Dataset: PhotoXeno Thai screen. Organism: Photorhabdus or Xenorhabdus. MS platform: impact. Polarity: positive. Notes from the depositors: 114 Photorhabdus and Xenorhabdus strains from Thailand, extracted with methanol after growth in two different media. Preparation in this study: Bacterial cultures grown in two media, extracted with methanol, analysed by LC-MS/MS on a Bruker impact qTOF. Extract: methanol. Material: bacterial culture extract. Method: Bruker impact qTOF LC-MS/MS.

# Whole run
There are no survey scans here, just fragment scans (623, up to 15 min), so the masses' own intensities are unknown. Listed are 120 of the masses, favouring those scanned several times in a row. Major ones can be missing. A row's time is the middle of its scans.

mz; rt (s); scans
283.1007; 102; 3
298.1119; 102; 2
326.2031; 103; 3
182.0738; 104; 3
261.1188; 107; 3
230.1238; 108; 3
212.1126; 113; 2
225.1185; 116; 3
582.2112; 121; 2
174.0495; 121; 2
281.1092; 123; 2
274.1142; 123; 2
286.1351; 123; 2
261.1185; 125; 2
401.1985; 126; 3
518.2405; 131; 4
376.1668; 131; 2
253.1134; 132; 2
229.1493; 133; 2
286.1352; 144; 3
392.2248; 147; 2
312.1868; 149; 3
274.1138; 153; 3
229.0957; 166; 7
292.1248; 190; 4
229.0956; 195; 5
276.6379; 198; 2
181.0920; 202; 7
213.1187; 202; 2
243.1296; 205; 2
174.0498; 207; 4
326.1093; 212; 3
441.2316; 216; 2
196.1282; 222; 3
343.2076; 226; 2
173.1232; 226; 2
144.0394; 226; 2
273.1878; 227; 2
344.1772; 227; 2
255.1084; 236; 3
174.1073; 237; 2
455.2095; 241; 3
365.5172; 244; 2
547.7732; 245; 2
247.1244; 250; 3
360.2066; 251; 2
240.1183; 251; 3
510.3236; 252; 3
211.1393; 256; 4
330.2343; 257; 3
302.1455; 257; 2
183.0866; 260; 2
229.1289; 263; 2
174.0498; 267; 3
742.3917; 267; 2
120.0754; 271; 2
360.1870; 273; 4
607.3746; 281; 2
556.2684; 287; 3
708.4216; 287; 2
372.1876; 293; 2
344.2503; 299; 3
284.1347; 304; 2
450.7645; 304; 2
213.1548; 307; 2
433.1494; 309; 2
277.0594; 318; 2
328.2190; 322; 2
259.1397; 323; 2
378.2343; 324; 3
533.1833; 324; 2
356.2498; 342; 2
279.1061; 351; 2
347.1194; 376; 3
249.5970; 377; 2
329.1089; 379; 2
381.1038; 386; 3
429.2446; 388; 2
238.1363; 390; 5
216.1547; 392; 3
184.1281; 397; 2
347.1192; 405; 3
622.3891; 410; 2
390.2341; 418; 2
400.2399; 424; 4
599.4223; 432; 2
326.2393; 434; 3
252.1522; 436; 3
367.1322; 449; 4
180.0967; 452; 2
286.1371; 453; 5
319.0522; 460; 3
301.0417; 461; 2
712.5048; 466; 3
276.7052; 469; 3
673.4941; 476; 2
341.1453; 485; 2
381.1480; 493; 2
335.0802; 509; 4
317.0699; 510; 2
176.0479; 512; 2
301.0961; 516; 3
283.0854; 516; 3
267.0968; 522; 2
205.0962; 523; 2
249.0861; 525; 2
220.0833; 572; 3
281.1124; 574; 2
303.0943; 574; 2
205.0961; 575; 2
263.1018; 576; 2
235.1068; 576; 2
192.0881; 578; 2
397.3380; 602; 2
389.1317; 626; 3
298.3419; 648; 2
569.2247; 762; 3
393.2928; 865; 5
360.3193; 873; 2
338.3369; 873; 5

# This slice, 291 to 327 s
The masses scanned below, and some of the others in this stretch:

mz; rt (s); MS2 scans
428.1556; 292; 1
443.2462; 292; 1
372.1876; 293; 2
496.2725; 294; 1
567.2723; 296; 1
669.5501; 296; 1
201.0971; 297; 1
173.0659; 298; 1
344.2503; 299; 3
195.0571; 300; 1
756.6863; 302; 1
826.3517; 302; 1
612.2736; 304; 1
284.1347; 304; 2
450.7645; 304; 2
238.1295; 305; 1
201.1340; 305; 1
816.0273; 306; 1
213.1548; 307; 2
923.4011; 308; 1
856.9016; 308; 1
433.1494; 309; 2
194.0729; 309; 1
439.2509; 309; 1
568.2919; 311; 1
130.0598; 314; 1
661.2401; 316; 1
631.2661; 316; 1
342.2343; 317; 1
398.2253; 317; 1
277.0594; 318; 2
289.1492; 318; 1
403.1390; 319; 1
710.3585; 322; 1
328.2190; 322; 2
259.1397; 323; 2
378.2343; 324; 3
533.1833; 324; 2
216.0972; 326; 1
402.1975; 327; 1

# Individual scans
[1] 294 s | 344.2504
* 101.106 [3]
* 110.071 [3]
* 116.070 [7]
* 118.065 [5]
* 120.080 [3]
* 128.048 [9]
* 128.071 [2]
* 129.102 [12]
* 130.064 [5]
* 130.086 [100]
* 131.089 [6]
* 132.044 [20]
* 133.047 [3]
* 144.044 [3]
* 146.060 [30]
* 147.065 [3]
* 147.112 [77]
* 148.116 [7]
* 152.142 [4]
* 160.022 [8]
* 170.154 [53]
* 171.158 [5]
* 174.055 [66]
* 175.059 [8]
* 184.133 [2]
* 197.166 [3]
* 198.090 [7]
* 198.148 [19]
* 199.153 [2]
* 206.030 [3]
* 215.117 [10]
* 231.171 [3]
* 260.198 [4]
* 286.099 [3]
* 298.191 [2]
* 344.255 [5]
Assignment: C17H34N3O4+; most likely C17H33N3O4 as [M+H]+. No structure assigned.
Peak formulas, by exact mass: 116.070 C5H10NO2+; 118.065 C8H8N+; 128.048 C9H6N+; 129.102 C6H13N2O+; 130.064 C9H8N+; 130.086 C6H12NO2+; 132.044 C8H6NO+; 146.060 C9H8NO+; 147.112 C6H15N2O2+; 170.154 C10H20NO+; 174.055 C10H8NO2+; 198.148 C11H20NO2+; 344.255 C17H34N3O4+ (precursor)

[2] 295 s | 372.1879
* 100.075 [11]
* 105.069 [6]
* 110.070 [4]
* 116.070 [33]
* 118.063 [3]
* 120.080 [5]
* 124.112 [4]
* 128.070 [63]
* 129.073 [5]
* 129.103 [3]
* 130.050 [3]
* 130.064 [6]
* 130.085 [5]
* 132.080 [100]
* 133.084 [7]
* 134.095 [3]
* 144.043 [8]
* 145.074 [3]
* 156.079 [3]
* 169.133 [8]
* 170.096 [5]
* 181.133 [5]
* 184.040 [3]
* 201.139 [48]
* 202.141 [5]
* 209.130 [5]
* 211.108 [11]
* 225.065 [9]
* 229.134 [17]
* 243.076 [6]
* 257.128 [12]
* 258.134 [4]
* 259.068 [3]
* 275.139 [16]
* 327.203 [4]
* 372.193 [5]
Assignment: Best ion formula, uncertain: C20H26N3O4+.
Peak formulas, by exact mass: 100.075 C5H10NO+; 105.069 C8H9+; 110.070 C5H8N3+; 116.070 C5H10NO2+; 128.070 C6H10NO2+; 130.064 C9H8N+; 130.085 C6H12NO2+; 132.080 C9H10N+; 144.043 C9H6NO+; 169.133 C9H17N2O+; 170.096 C12H12N+; 181.133 C10H17N2O+; 201.139 C13H17N2+; 209.130 C16H17+; 211.108 C10H15N2O3+; 225.065 C13H9N2O2+; 229.134 C14H17N2O+; 257.128 C15H17N2O2+; 275.139 C15H19N2O3+ (C5H7NO lost); 372.193 C20H26N3O4+ (precursor)

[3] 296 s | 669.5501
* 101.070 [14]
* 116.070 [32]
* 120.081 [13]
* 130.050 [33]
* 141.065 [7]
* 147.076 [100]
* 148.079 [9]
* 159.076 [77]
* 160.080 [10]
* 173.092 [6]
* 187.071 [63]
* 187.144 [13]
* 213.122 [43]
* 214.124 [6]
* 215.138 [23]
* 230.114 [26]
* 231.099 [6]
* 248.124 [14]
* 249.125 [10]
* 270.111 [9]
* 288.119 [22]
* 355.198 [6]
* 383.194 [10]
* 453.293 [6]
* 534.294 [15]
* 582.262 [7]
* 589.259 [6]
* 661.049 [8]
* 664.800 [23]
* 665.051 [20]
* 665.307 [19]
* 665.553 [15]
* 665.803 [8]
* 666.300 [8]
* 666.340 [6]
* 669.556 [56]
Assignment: Small ions: 116.070 C5H10NO2+, 101.070 C4H9N2O+. Formula: undetermined. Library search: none.

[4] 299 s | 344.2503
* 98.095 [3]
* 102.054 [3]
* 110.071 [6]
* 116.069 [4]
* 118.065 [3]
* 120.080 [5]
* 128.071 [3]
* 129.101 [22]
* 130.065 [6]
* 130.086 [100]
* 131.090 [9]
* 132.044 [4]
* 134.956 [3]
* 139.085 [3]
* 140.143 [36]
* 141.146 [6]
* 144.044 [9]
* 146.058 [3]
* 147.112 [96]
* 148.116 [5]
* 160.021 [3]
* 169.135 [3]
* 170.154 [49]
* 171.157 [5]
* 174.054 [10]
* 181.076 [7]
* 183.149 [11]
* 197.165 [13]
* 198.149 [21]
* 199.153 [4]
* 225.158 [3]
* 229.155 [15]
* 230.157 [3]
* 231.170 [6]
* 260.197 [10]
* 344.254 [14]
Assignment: C17H34N3O4+; most likely C17H33N3O4 as [M+H]+. No structure assigned.
Peak formulas, by exact mass: 110.071 C5H8N3+; 116.069 C5H10NO2+; 129.101 C6H13N2O+; 130.065 C9H8N+; 130.086 C6H12NO2+; 132.044 C8H6NO+; 140.143 C9H18N+; 144.044 C9H6NO+; 147.112 C6H15N2O2+; 170.154 C10H20NO+; 174.054 C10H8NO2+; 183.149 C10H19N2O+; 197.165 C11H21N2O+; 198.149 C11H20NO2+; 231.170 C11H23N2O3+; 344.254 C17H34N3O4+ (precursor)

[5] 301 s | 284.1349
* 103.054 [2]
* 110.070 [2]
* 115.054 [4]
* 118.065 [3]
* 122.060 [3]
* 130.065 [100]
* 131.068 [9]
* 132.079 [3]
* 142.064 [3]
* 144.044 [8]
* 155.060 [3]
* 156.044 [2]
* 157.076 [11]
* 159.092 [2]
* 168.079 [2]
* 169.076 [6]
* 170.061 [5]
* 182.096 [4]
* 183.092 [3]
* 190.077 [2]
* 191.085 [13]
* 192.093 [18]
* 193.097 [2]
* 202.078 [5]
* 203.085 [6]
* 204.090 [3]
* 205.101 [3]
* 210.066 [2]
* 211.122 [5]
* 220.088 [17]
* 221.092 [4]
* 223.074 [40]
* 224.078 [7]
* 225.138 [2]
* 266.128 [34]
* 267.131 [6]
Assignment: Probably not a sample metabolite as such: calcium adduct ion, CaC10H25N2O3Na+.

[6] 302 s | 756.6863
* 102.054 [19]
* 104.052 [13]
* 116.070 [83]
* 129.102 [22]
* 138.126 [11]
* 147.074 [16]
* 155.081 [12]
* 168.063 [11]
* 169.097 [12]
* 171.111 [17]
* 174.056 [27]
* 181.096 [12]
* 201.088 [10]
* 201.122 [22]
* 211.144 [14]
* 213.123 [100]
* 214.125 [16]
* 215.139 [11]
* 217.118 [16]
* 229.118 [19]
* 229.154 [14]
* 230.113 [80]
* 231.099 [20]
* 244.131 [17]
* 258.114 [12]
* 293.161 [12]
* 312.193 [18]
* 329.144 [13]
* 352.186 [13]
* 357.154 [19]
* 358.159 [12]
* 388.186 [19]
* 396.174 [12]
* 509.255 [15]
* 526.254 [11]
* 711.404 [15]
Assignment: Small ions: 116.070 C5H10NO2+, 102.054 C4H8NO2+. Formula: undetermined. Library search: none.

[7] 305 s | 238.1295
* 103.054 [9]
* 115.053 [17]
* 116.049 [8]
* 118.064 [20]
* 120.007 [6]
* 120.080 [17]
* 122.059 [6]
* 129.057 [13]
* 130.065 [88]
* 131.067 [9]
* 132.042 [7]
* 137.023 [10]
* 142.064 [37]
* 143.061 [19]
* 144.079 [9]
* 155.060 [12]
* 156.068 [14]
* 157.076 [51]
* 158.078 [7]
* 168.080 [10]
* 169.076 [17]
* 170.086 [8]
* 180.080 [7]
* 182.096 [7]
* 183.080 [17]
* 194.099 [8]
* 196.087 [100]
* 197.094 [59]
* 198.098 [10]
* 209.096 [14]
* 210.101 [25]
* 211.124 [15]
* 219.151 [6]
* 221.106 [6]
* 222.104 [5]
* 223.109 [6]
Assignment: Tentative formulas, best first: C15H16N3+, score 0.59. Top candidate: [M+H]+ of C15H15N3. Under C15H16N3+: fragment formulas: 222.104 C14H12N3+, 221.106 C15H13N2+, 211.124 C14H15N2+, 210.101 C13H12N3+, 196.087 C12H10N3+, 182.096 C13H12N+, 180.080 C13H10N+, 169.076 C11H9N2+, 168.080 C12H10N+, 157.076 C10H9N2+, 155.060 C10H7N2+, 144.079 C10H10N+, 143.061 C9H7N2+, 142.064 C10H8N+, 130.065 C9H8N+, 118.064 C8H8N+, 116.049 C8H6N+, 115.053 C9H7+, 103.054 C8H7+. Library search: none.

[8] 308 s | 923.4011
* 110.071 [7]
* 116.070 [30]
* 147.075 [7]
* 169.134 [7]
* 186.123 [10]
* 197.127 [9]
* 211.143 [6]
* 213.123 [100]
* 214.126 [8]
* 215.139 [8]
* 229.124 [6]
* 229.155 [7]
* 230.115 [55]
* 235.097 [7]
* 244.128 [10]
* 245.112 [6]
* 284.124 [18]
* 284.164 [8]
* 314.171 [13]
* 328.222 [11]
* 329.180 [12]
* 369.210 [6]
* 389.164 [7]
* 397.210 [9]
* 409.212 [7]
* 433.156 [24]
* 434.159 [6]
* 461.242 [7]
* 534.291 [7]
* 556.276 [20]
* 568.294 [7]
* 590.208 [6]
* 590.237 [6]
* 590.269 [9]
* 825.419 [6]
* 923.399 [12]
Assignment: Small ions: 169.134 C9H17N2O+, 116.070 C5H10NO2+. Formula: undetermined. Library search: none.

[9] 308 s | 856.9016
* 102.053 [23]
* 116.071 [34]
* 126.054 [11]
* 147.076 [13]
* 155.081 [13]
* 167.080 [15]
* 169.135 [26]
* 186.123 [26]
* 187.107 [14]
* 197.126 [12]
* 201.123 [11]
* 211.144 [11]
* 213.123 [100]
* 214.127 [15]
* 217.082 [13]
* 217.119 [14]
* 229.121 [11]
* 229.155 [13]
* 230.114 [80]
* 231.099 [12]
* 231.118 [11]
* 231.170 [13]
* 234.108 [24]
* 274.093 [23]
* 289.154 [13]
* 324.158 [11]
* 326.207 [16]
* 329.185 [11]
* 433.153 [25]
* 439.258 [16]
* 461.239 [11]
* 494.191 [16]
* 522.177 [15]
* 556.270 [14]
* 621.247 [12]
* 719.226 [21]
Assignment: Small ions: 116.071 C5H10NO2+, 102.053 C4H8NO2+. Formula: undetermined. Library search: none.

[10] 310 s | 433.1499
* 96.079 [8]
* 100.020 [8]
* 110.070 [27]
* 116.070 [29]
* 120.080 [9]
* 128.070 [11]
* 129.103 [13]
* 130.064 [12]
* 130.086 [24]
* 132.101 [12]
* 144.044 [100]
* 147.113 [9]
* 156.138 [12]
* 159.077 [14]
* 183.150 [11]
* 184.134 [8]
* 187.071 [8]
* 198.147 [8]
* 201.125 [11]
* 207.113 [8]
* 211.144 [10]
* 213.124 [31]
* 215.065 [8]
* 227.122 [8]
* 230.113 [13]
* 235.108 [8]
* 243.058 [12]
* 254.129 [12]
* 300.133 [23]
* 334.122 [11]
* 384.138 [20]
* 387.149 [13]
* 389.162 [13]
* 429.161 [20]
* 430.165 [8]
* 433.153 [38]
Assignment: Losses from the precursor: CO2 to 389.162. Small ions: 116.070 C5H10NO2+. Formula: undetermined. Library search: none.

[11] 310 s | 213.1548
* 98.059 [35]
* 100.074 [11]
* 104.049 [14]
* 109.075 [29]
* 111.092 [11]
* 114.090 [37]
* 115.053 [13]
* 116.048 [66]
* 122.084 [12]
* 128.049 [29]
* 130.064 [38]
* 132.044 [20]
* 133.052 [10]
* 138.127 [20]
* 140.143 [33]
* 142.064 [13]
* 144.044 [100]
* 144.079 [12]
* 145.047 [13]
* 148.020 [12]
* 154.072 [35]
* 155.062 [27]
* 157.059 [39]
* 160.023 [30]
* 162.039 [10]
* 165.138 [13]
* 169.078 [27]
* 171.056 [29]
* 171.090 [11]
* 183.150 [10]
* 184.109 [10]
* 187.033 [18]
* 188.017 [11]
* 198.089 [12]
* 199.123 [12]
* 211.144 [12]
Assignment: Small ions: 140.143 C9H18N+. Formula: undetermined. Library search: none.

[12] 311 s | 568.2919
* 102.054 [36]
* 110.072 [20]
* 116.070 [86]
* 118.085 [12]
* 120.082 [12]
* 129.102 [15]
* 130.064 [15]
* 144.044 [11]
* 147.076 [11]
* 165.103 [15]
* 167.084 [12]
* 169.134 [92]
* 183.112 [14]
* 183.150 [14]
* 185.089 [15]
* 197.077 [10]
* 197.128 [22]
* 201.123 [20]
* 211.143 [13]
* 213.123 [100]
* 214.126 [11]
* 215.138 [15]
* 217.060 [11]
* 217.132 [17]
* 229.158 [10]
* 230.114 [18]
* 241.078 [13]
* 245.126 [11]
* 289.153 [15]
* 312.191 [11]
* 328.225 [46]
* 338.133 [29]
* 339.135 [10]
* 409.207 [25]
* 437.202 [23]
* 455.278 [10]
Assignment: C26H42N5O9+; most likely C26H41N5O9 as [M+H]+. No structure assigned. This scan alone may not settle the call.
Peak formulas, by exact mass: 102.054 C4H8NO2+; 110.072 C5H8N3+; 116.070 C5H10NO2+; 118.085 C5H12NO2+; 129.102 C6H13N2O+; 130.064 C9H8N+; 144.044 C9H6NO+; 147.076 C5H11N2O3+; 165.103 C9H13N2O+; 167.084 C13H11+; 169.134 C9H17N2O+; 183.112 C9H15N2O2+; 183.150 C10H19N2O+; 197.128 C10H17N2O2+; 201.123 C9H17N2O3+; 211.143 C11H19N2O2+; 213.123 C10H17N2O3+; 215.138 C10H19N2O3+; 217.060 C11H9N2O3+; 217.132 C13H17N2O+; 229.158 C16H21O+; 289.153 C16H21N2O3+; 338.133 C15H20N3O6+; 455.278 C23H39N2O7+

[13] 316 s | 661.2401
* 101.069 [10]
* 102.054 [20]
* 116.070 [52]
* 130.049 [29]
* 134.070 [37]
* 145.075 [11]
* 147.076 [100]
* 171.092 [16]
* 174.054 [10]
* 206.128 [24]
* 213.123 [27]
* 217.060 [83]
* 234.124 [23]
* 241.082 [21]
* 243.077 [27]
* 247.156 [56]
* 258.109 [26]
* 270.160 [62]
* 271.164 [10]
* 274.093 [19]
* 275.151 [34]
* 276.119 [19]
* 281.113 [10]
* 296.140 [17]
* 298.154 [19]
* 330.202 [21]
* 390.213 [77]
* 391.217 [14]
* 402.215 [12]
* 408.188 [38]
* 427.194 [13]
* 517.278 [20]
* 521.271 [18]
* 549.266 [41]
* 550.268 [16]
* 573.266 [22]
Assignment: Small ions: 116.070 C5H10NO2+, 102.054 C4H8NO2+, 101.069 C4H9N2O+. Formula: undetermined. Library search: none.

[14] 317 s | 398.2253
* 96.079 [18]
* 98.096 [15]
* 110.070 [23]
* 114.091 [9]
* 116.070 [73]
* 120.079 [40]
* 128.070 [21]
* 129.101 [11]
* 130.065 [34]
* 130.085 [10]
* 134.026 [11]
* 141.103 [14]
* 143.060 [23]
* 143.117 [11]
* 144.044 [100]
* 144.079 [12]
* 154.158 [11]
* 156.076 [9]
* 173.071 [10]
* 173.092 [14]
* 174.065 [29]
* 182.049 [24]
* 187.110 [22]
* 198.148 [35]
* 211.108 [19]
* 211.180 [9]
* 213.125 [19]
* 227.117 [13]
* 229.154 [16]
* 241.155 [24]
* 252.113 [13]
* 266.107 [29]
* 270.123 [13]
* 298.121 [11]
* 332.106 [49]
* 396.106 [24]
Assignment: Small ions: 154.158 C10H20N+, 116.070 C5H10NO2+, 98.096 C6H12N+. Formula: undetermined. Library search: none.

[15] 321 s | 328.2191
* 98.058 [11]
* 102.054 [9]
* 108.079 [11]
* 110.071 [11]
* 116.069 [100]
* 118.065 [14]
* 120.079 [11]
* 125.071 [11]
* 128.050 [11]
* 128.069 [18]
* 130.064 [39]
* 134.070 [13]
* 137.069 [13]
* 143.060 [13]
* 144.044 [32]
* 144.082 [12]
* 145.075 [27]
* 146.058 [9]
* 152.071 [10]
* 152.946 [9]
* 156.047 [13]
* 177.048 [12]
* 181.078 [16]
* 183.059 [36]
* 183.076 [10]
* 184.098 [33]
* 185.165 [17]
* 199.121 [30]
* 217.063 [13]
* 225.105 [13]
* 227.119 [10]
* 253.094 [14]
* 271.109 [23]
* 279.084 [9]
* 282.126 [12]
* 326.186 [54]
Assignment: Small ions: 116.069 C5H10NO2+, 102.054 C4H8NO2+. Formula: undetermined. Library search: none.

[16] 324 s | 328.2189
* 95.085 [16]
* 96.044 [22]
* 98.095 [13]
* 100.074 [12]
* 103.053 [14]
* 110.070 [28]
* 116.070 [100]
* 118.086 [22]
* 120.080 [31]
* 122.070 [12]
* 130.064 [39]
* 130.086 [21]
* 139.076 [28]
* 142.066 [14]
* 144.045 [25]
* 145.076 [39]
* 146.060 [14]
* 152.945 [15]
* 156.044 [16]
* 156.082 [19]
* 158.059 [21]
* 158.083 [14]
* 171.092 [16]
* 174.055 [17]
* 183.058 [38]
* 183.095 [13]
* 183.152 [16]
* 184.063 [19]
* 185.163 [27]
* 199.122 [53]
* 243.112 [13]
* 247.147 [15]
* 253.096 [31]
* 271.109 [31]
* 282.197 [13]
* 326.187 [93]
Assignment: Best ion formula, uncertain: C16H30N3O4+. The call may need more than this one scan.
Peak formulas, by exact mass: 95.085 C7H11+; 96.044 C5H6NO+; 98.095 C6H12N+; 100.074 C5H10NO+; 103.053 C8H7+; 110.070 C5H8N3+; 116.070 C5H10NO2+; 118.086 C5H12NO2+; 122.070 C6H8N3+; 130.064 C9H8N+; 130.086 C6H12NO2+; 139.076 C8H11O2+; 144.045 C9H6NO+; 145.076 C9H9N2+; 146.060 C9H8NO+; 156.044 C10H6NO+; 156.082 C11H10N+; 158.059 C10H8NO+; 171.092 C11H11N2+; 174.055 C10H8NO2+; 185.163 C10H21N2O+; 199.122 C13H15N2+
Possible structures for C16H29N3O4 [M+H]+ (probability): Diprotin B, CC(C)CC(NC(=O)C1CCCN1C(=O)C(N)C(C)C)C(=O)O (0.16); CCC(C)C(NC(=O)C1CCCN1C(=O)C(N)C(C)C)C(=O)O (0.14); not listed (0.70)

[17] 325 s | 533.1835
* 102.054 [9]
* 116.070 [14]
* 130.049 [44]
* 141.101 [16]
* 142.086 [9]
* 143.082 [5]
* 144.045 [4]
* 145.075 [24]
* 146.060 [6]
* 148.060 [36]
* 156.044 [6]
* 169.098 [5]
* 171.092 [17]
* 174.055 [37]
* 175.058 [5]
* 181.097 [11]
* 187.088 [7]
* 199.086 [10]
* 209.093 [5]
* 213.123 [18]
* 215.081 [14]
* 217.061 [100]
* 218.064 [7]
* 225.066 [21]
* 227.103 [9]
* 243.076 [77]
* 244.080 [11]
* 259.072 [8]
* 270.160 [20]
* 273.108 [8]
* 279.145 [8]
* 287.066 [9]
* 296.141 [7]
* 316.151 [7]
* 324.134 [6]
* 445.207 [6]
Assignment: Small ions: 116.070 C5H10NO2+, 102.054 C4H8NO2+. Formula: undetermined. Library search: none.

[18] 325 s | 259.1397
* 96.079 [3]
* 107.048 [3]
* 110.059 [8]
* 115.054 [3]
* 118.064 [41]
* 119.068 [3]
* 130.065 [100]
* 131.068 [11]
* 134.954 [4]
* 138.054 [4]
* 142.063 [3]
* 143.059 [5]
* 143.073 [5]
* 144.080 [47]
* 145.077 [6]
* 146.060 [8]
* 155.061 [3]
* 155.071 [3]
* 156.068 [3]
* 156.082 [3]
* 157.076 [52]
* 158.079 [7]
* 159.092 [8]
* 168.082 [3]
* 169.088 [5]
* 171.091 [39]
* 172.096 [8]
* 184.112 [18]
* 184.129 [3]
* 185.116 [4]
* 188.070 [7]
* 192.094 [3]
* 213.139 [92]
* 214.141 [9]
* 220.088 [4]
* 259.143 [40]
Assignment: Tentative formulas, best first: C15H19N2O2+, score 0.09. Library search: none.

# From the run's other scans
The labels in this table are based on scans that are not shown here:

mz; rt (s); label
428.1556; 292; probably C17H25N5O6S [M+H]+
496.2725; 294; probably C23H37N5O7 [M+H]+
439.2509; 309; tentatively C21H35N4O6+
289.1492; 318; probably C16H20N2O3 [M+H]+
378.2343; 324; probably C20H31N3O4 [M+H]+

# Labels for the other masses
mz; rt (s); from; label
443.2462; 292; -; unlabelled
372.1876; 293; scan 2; tentatively C20H26N3O4+
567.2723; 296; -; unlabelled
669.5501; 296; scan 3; unlabelled
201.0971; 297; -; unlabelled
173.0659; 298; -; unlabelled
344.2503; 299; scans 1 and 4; probably C17H33N3O4 [M+H]+
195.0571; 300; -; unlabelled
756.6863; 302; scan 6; unlabelled
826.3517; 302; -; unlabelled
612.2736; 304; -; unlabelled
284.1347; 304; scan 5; probably a calcium adduct ion
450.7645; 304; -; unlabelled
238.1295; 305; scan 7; unlabelled
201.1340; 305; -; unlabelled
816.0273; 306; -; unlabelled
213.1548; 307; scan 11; unlabelled
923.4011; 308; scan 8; unlabelled
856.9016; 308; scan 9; unlabelled
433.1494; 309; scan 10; unlabelled
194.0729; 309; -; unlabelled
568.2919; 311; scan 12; probably C26H41N5O9 [M+H]+
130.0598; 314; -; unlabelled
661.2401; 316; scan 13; unlabelled
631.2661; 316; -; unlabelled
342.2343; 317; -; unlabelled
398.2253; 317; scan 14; unlabelled
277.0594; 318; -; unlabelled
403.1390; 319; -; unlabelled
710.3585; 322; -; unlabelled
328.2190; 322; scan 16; tentatively C16H30N3O4+
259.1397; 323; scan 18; unlabelled
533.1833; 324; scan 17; unlabelled
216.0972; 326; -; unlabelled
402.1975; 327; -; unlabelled